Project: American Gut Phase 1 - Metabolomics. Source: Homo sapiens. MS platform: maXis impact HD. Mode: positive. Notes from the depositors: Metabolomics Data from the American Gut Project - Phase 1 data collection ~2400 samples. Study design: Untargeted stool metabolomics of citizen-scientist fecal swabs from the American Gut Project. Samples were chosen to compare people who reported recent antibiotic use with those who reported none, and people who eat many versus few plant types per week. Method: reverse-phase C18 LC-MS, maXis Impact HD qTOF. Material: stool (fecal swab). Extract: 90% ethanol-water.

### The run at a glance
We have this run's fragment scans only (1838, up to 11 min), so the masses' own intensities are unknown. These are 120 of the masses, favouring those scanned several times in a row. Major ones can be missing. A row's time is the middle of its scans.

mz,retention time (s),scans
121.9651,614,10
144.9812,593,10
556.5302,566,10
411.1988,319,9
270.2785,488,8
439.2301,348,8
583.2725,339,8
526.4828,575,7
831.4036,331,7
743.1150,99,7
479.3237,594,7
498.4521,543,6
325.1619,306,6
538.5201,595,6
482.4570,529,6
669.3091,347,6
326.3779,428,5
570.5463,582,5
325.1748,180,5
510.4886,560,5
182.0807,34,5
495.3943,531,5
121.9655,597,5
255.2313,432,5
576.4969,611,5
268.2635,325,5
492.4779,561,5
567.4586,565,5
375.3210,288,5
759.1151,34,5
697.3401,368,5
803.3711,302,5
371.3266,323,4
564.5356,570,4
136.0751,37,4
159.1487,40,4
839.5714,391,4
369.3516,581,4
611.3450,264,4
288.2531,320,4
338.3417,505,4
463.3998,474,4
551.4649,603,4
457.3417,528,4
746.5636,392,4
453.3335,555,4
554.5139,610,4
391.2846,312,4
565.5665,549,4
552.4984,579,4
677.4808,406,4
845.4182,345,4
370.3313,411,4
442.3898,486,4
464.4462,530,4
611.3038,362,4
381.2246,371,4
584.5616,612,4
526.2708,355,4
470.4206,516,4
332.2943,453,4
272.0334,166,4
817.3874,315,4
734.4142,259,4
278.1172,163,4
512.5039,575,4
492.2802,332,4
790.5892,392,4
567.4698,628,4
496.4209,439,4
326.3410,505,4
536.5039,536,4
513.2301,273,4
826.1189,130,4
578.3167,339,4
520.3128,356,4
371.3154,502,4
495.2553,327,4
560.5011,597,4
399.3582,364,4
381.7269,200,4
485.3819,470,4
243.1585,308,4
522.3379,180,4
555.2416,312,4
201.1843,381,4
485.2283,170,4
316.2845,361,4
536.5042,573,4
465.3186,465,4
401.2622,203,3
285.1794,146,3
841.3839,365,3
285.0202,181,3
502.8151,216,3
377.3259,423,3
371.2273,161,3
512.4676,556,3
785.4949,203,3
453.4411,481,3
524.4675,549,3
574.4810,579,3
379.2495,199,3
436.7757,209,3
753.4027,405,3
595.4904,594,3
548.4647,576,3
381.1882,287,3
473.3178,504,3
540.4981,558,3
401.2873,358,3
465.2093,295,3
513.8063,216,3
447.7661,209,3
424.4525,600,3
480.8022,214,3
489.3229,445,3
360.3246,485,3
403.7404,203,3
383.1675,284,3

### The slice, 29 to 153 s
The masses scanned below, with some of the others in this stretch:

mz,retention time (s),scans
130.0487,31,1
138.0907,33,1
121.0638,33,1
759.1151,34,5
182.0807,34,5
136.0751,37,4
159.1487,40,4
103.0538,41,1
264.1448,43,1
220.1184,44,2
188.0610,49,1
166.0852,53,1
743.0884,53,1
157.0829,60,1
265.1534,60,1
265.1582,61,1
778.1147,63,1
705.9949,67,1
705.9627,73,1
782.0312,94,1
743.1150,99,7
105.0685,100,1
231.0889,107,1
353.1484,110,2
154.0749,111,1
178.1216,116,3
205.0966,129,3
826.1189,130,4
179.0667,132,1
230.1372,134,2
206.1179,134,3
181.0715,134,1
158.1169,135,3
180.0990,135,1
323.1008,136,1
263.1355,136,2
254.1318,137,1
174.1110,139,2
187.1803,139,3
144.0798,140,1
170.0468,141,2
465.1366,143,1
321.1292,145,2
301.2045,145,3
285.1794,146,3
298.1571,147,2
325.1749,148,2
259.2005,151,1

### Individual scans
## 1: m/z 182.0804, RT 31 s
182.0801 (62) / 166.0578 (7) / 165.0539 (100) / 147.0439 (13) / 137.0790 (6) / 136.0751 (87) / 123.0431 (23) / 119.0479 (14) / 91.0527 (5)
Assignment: Level 2: Tyrosine | C9H11NO3 | [M+H]+ | NC(Cc1ccc(O)cc1)C(=O)O. Class: Organic acids and derivatives / Carboxylic acids and derivatives.
Annotated peaks:
- 182.0801 = C9H12NO3+ precursor
- 165.0539 = C9H9O3+
- 147.0439 = C9H7O2+
- 136.0751 = C8H10NO+
- 123.0431 = C7H7O2+
- 119.0479 = C8H7O+
- 91.0527 = C7H7+

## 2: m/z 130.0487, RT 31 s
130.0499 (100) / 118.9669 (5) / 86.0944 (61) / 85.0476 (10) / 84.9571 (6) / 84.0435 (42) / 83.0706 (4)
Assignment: The ion is C5H8NO3+. This scan alone may not settle the call.

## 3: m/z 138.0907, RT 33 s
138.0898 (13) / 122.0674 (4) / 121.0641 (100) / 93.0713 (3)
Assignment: Putatively Tyramine (C8H11NO, [M+H]+): NCCc1ccc(O)cc1 The spectrum does not separate it from m-Tyramine (NCCc1cccc(O)c1). Class: Benzenoids > Benzene and substituted derivatives.
Annotated peaks:
- 138.0898 = C8H12NO+ precursor
- 121.0641 = C8H9O+

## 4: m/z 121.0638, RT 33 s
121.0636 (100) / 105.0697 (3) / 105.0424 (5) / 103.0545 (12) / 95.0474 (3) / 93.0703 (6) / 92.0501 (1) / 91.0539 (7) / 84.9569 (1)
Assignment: Elutes with scan 3, and together they fit one molecule, C8H11NO, as [M+H]+ there and [M+H-NH3]+ here. The ion is then C8H9O+.
Annotated peaks:
- 121.0636 = C8H9O+ precursor
- 103.0545 = C8H7+
- 93.0703 = C7H9+
- 91.0539 = C7H7+

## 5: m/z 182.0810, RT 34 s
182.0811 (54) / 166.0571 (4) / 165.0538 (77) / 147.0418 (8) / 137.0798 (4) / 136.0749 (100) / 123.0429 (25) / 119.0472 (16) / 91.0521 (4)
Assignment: Neutral formula C9H11NO3 ([M+H]+); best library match Tyrosine, SMILES NC(Cc1ccc(O)cc1)C(=O)O. Compound class: Organic acids and derivatives > Carboxylic acids and derivatives.
Annotated peaks:
- 182.0811 = C9H12NO3+ precursor
- 165.0538 = C9H9O3+
- 136.0749 = C8H10NO+
- 123.0429 = C7H7O2+

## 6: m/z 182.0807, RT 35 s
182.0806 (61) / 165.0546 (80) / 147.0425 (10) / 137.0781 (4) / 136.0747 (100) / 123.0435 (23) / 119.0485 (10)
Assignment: [M+H]+, C9H11NO3, C(c1ccc(O)cc1)C(N)C(=O)O, Tyrosine [level 2]. (Carboxylic acids and derivatives).
Annotated peaks:
- 182.0806 = C9H12NO3+ precursor
- 165.0546 = C9H9O3+
- 147.0425 = C9H7O2+
- 136.0747 = C8H10NO+
- 123.0435 = C7H7O2+
- 119.0485 = C8H7O+

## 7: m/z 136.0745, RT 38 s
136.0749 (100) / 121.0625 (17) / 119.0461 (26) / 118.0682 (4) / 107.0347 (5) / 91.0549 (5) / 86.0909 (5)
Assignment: The ion is C8H10NO+. This scan alone may not settle the call.

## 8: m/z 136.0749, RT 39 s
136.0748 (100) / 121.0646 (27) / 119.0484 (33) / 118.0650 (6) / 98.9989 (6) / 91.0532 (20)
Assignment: The ion is C8H10NO+. (p = 1.00).
Annotated peaks:
- 136.0748 = C8H10NO+ precursor
- 119.0484 = C8H7O+
- 118.0650 = C8H8N+
- 91.0532 = C7H7+

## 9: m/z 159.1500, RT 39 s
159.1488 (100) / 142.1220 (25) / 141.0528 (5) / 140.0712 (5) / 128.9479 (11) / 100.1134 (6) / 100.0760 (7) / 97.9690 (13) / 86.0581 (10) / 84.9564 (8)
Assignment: The ion is C8H19N2O+. This scan alone may not settle the call.

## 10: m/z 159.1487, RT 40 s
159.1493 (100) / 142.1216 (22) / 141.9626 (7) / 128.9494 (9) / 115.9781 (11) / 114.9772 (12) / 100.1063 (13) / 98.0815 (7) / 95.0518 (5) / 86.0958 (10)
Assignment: C8H19N2O+; most likely C8H18N2O as [M+H]+. No structure assigned.

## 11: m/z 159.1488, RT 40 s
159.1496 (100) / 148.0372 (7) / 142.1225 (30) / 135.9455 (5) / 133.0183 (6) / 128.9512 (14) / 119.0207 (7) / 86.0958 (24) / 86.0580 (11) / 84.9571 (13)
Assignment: C8H19N2O+; most likely C8H18N2O as [M+H]+. No structure assigned.

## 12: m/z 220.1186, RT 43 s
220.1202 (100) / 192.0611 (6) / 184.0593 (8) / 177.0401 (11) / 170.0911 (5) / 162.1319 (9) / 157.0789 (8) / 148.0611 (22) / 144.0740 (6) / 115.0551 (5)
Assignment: Not annotated.

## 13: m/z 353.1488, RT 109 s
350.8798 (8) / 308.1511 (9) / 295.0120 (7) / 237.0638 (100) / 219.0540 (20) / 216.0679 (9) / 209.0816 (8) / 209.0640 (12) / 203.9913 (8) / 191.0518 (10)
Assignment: C20H21N2O4+; most likely C20H20N2O4 as [M+H]+. No structure assigned. (p = 0.82).
Annotated peaks:
- 237.0638 = C14H9N2O2+

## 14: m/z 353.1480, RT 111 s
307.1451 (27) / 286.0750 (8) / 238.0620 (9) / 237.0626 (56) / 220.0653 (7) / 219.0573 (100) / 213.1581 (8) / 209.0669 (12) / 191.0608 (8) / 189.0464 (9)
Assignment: Tentative composition C20H21N2O4+. This scan alone may not settle the call.

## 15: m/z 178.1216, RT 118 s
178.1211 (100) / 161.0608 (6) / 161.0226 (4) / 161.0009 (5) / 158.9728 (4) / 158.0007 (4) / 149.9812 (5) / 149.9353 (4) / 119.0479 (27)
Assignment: The ion is C11H16NO+. This scan alone may not settle the call.

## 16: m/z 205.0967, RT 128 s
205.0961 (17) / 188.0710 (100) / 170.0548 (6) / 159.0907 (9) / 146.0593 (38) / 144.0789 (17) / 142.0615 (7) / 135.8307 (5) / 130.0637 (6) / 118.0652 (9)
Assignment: Putatively Tryptophan (C11H12N2O2, [M+H]+): NC(Cc1c[nH]c2ccccc12)C(=O)O Ambiguous: O=C(O)CNCc1c[nH]c2ccccc12 fits too. (Organoheterocyclic compounds > Indoles and derivatives).
Annotated peaks:
- 205.0961 = C11H13N2O2+ precursor
- 159.0907 = C10H11N2+
- 146.0593 = C9H8NO+
- 130.0637 = C9H8N+
- 118.0652 = C8H8N+

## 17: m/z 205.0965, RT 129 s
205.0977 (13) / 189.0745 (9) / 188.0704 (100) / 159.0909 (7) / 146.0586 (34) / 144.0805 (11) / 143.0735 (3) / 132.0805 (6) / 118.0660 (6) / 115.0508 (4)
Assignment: Tryptophan, C11H12N2O2, [M+H]+, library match (level 2). SMILES NC(Cc1c[nH]c2ccccc12)C(=O)O Alternative with the same formula: O=C(O)CNCc1c[nH]c2ccccc12. Class: Indoles and derivatives.
Annotated peaks:
- 205.0977 = C11H13N2O2+ precursor
- 188.0704 = C11H10NO2+
- 159.0909 = C10H11N2+
- 146.0586 = C9H8NO+
- 144.0805 = C10H10N+
- 132.0805 = C9H10N+

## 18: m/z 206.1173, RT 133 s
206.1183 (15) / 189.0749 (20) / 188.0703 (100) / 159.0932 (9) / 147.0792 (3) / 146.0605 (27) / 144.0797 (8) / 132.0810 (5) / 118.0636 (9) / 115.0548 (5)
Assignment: Tentative composition C12H16NO2+. Much of the strong signal is not assigned to this ion.

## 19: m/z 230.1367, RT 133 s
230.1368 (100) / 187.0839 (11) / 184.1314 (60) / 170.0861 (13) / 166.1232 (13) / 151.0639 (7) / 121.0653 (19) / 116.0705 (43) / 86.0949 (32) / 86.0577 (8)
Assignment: C11H20NO4+; most likely C11H19NO4 as [M+H]+. No structure assigned. This scan alone may not settle the call. (p = 0.73).
Annotated peaks:
- 230.1368 = C11H20NO4+ precursor
- 184.1314 = C10H18NO2+
- 116.0705 = C5H10NO2+
- 86.0949 = C5H12N+
Chance of each structure for C11H19NO4 [M+H]+:
- 1-(5-carboxypentyl)pyrrolidine-2-carboxylic acid, O=C(O)CCCCCN1CCCC1C(=O)O 0.35
- CC(C)CC(C(=O)O)N1CCCC1C(=O)O 0.03
- something else 0.62

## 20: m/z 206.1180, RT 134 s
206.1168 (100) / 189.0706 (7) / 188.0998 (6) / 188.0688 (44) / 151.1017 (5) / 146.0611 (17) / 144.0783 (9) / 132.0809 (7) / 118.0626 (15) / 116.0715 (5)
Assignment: Low-mass fragments fit 132.0809 C9H10N+.

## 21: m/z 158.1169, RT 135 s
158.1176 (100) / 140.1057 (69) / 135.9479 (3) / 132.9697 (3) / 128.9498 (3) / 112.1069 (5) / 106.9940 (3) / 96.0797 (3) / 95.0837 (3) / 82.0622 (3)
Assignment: C8H16NO2+; most likely C8H15NO2 as [M+H]+. No structure assigned. This scan alone may not settle the call. (p = 0.81).
Annotated peaks:
- 158.1176 = C8H16NO2+ precursor
- 140.1057 = C8H14NO+
- 96.0797 = C6H10N+
Chance of each structure for C8H15NO2 [M+H]+:
- 1-[(2S)-2-hydroxypropyl]piperidin-2-one, CC(O)CN1CCCCC1=O 0.23
- something else 0.77

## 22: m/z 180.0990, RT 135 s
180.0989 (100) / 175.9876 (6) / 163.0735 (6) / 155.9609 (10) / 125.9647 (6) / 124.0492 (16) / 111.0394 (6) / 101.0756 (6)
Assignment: Elutes with scan 21, and together they fit one molecule, C8H15NO2, as [M+H]+ there and [M+Na]+ here. That would make the ion C8H15NNaO2+.

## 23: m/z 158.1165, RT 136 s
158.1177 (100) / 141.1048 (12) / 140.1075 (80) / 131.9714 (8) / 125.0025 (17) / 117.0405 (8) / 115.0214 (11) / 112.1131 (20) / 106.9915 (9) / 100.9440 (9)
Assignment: The ion is C8H16NO2+. This scan alone may not settle the call.

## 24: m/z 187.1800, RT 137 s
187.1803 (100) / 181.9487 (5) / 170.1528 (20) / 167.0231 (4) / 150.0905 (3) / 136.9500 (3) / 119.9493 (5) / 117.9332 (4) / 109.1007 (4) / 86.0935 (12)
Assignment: C10H23N2O+; most likely C10H22N2O as [M+H]+. No structure assigned.

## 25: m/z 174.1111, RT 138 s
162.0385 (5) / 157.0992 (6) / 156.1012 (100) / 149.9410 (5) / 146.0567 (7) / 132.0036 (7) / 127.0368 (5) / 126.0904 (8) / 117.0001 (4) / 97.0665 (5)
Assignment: C8H16NO3+; most likely C8H15NO3 as [M+H]+. No structure assigned. This scan alone may not settle the call. (p = 0.78).
Annotated peaks:
- 156.1012 = C8H14NO2+
- 126.0904 = C7H12NO+
Chance of each structure for C8H15NO3 [M+H]+:
- swainsonine, OC1CN2CCCC(O)C2C1O 0.31
- 1,2,3,5,6,7,8,8a-octahydroindolizine-1,7,8-triol, OC1CCN2CCC(O)C2C1O 0.05
- 8-methyl-8-azabicyclo[3.2.1]octane-3,6,7-triol, CN1C2CC(O)CC1C(O)C2O 0.03
- something else 0.61

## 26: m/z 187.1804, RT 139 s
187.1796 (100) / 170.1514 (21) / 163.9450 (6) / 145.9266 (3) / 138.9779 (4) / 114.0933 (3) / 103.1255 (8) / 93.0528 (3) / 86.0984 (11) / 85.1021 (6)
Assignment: C10H23N2O+; most likely C10H22N2O as [M+H]+. No structure assigned.

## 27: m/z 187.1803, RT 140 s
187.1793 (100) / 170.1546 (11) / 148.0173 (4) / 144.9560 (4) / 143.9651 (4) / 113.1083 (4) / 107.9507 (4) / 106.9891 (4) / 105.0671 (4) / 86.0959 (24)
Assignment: C10H23N2O+; most likely C10H22N2O as [M+H]+. No structure assigned.

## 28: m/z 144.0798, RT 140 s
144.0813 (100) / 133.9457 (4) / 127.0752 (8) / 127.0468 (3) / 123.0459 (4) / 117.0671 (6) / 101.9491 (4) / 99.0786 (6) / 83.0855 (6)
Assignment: Tentative composition C10H10N+. This scan alone may not settle the call.

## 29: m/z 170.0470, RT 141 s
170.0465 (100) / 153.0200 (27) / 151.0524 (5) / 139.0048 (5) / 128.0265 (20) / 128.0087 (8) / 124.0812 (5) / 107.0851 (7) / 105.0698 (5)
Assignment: Mass differences fit NH3 to 153.0200, CH5N to 139.0048. Low-mass fragments fit 107.0851 C8H11+.

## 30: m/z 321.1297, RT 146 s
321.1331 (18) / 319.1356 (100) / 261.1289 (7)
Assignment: Tentative composition C15H22NaO6+. Another ion of the same compound would help confirm this. Much of the strong signal is not assigned to this ion.

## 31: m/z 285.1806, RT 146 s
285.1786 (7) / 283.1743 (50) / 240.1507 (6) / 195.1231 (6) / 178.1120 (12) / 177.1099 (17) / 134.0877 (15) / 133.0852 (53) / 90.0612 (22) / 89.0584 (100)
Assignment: Tentative composition C14H25N2O4+. Another ion of the same compound would help confirm this. (p = 0.73)

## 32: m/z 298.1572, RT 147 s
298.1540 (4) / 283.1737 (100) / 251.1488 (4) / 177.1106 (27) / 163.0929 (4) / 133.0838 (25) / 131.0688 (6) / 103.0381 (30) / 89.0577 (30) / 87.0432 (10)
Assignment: Low-mass fragments fit 87.0432 C4H7O2+.

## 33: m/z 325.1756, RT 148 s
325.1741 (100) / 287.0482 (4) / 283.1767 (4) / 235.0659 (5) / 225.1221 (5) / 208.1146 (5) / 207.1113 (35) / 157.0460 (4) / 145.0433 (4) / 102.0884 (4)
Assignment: C16H25N2O5+; most likely C16H24N2O5 as [M+H]+. No structure assigned. This scan alone may not settle the call. (p = 0.71).
Annotated peaks:
- 325.1741 = C16H25N2O5+ precursor
- 283.1767 = C15H25NO4+•
- 225.1221 = C11H17N2O3+
- 207.1113 = C11H15N2O2+

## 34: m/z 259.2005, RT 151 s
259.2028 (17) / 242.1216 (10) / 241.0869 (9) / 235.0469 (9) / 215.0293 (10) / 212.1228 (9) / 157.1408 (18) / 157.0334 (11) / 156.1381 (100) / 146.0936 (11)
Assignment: Low-mass fragments fit 156.1381 C9H18NO+. Tentative formulas, best first: C13H27N2O3+, score 0.08.

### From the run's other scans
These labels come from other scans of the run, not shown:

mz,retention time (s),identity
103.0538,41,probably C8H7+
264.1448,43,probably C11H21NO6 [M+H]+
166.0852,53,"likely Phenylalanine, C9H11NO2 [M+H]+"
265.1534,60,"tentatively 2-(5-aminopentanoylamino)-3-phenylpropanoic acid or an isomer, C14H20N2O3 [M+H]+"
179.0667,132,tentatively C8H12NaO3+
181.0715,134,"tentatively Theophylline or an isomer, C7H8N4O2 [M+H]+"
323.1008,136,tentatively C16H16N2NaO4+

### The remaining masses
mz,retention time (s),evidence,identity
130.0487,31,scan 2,probably C5H8NO3+
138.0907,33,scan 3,"putatively Tyramine or an isomer, C8H11NO [M+H]+"
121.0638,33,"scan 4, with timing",probably [M+H-NH3]+ of the molecule that gives 138.0907 (putatively Tyramine or an isomer)
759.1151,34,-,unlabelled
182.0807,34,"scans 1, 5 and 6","putatively Tyrosine, C9H11NO3 [M+H]+"
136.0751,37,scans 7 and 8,probably C8H10NO+
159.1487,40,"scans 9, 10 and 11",probably C8H18N2O [M+H]+
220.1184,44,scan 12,unlabelled
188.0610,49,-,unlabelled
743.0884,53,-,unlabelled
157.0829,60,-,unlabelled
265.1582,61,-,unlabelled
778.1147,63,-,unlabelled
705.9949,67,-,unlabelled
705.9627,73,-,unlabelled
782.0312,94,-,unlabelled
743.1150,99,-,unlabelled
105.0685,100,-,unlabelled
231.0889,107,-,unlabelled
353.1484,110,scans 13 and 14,probably C20H20N2O4 [M+H]+
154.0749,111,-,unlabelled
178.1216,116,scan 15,probably C11H16NO+
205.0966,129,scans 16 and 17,"putatively Tryptophan or an isomer, C11H12N2O2 [M+H]+"
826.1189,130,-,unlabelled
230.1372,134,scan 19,probably C11H19NO4 [M+H]+
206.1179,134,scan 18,tentatively C12H16NO2+ (the spectrum may be mixed)
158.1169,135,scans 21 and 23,probably C8H15NO2 [M+H]+
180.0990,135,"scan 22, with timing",probably [M+Na]+ of the molecule that gives 158.1169 (C8H15NO2)
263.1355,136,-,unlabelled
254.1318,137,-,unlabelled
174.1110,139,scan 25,probably C8H15NO3 [M+H]+
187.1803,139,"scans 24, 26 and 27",probably C10H22N2O [M+H]+
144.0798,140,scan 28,tentatively C10H10N+
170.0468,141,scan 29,unlabelled
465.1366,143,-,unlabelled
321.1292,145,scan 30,"tentatively C15H22NaO6+ (the spectrum may be mixed), in a PEG-type series, so probably a contaminant"
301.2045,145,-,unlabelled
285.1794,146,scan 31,tentatively C14H25N2O4+
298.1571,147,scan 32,unlabelled
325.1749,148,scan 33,probably C16H24N2O5 [M+H]+
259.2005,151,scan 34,unlabelled

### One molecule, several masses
- At 33 s, 2 masses probably come from one molecule, putatively Tyramine or an isomer (C8H11NO): 138.0907 [M+H]+ and 121.0638 [M+H-NH3]+.
- At 135 s, 2 masses probably come from one molecule, C8H15NO2: 158.1169 [M+H]+ and 180.0990 [M+Na]+.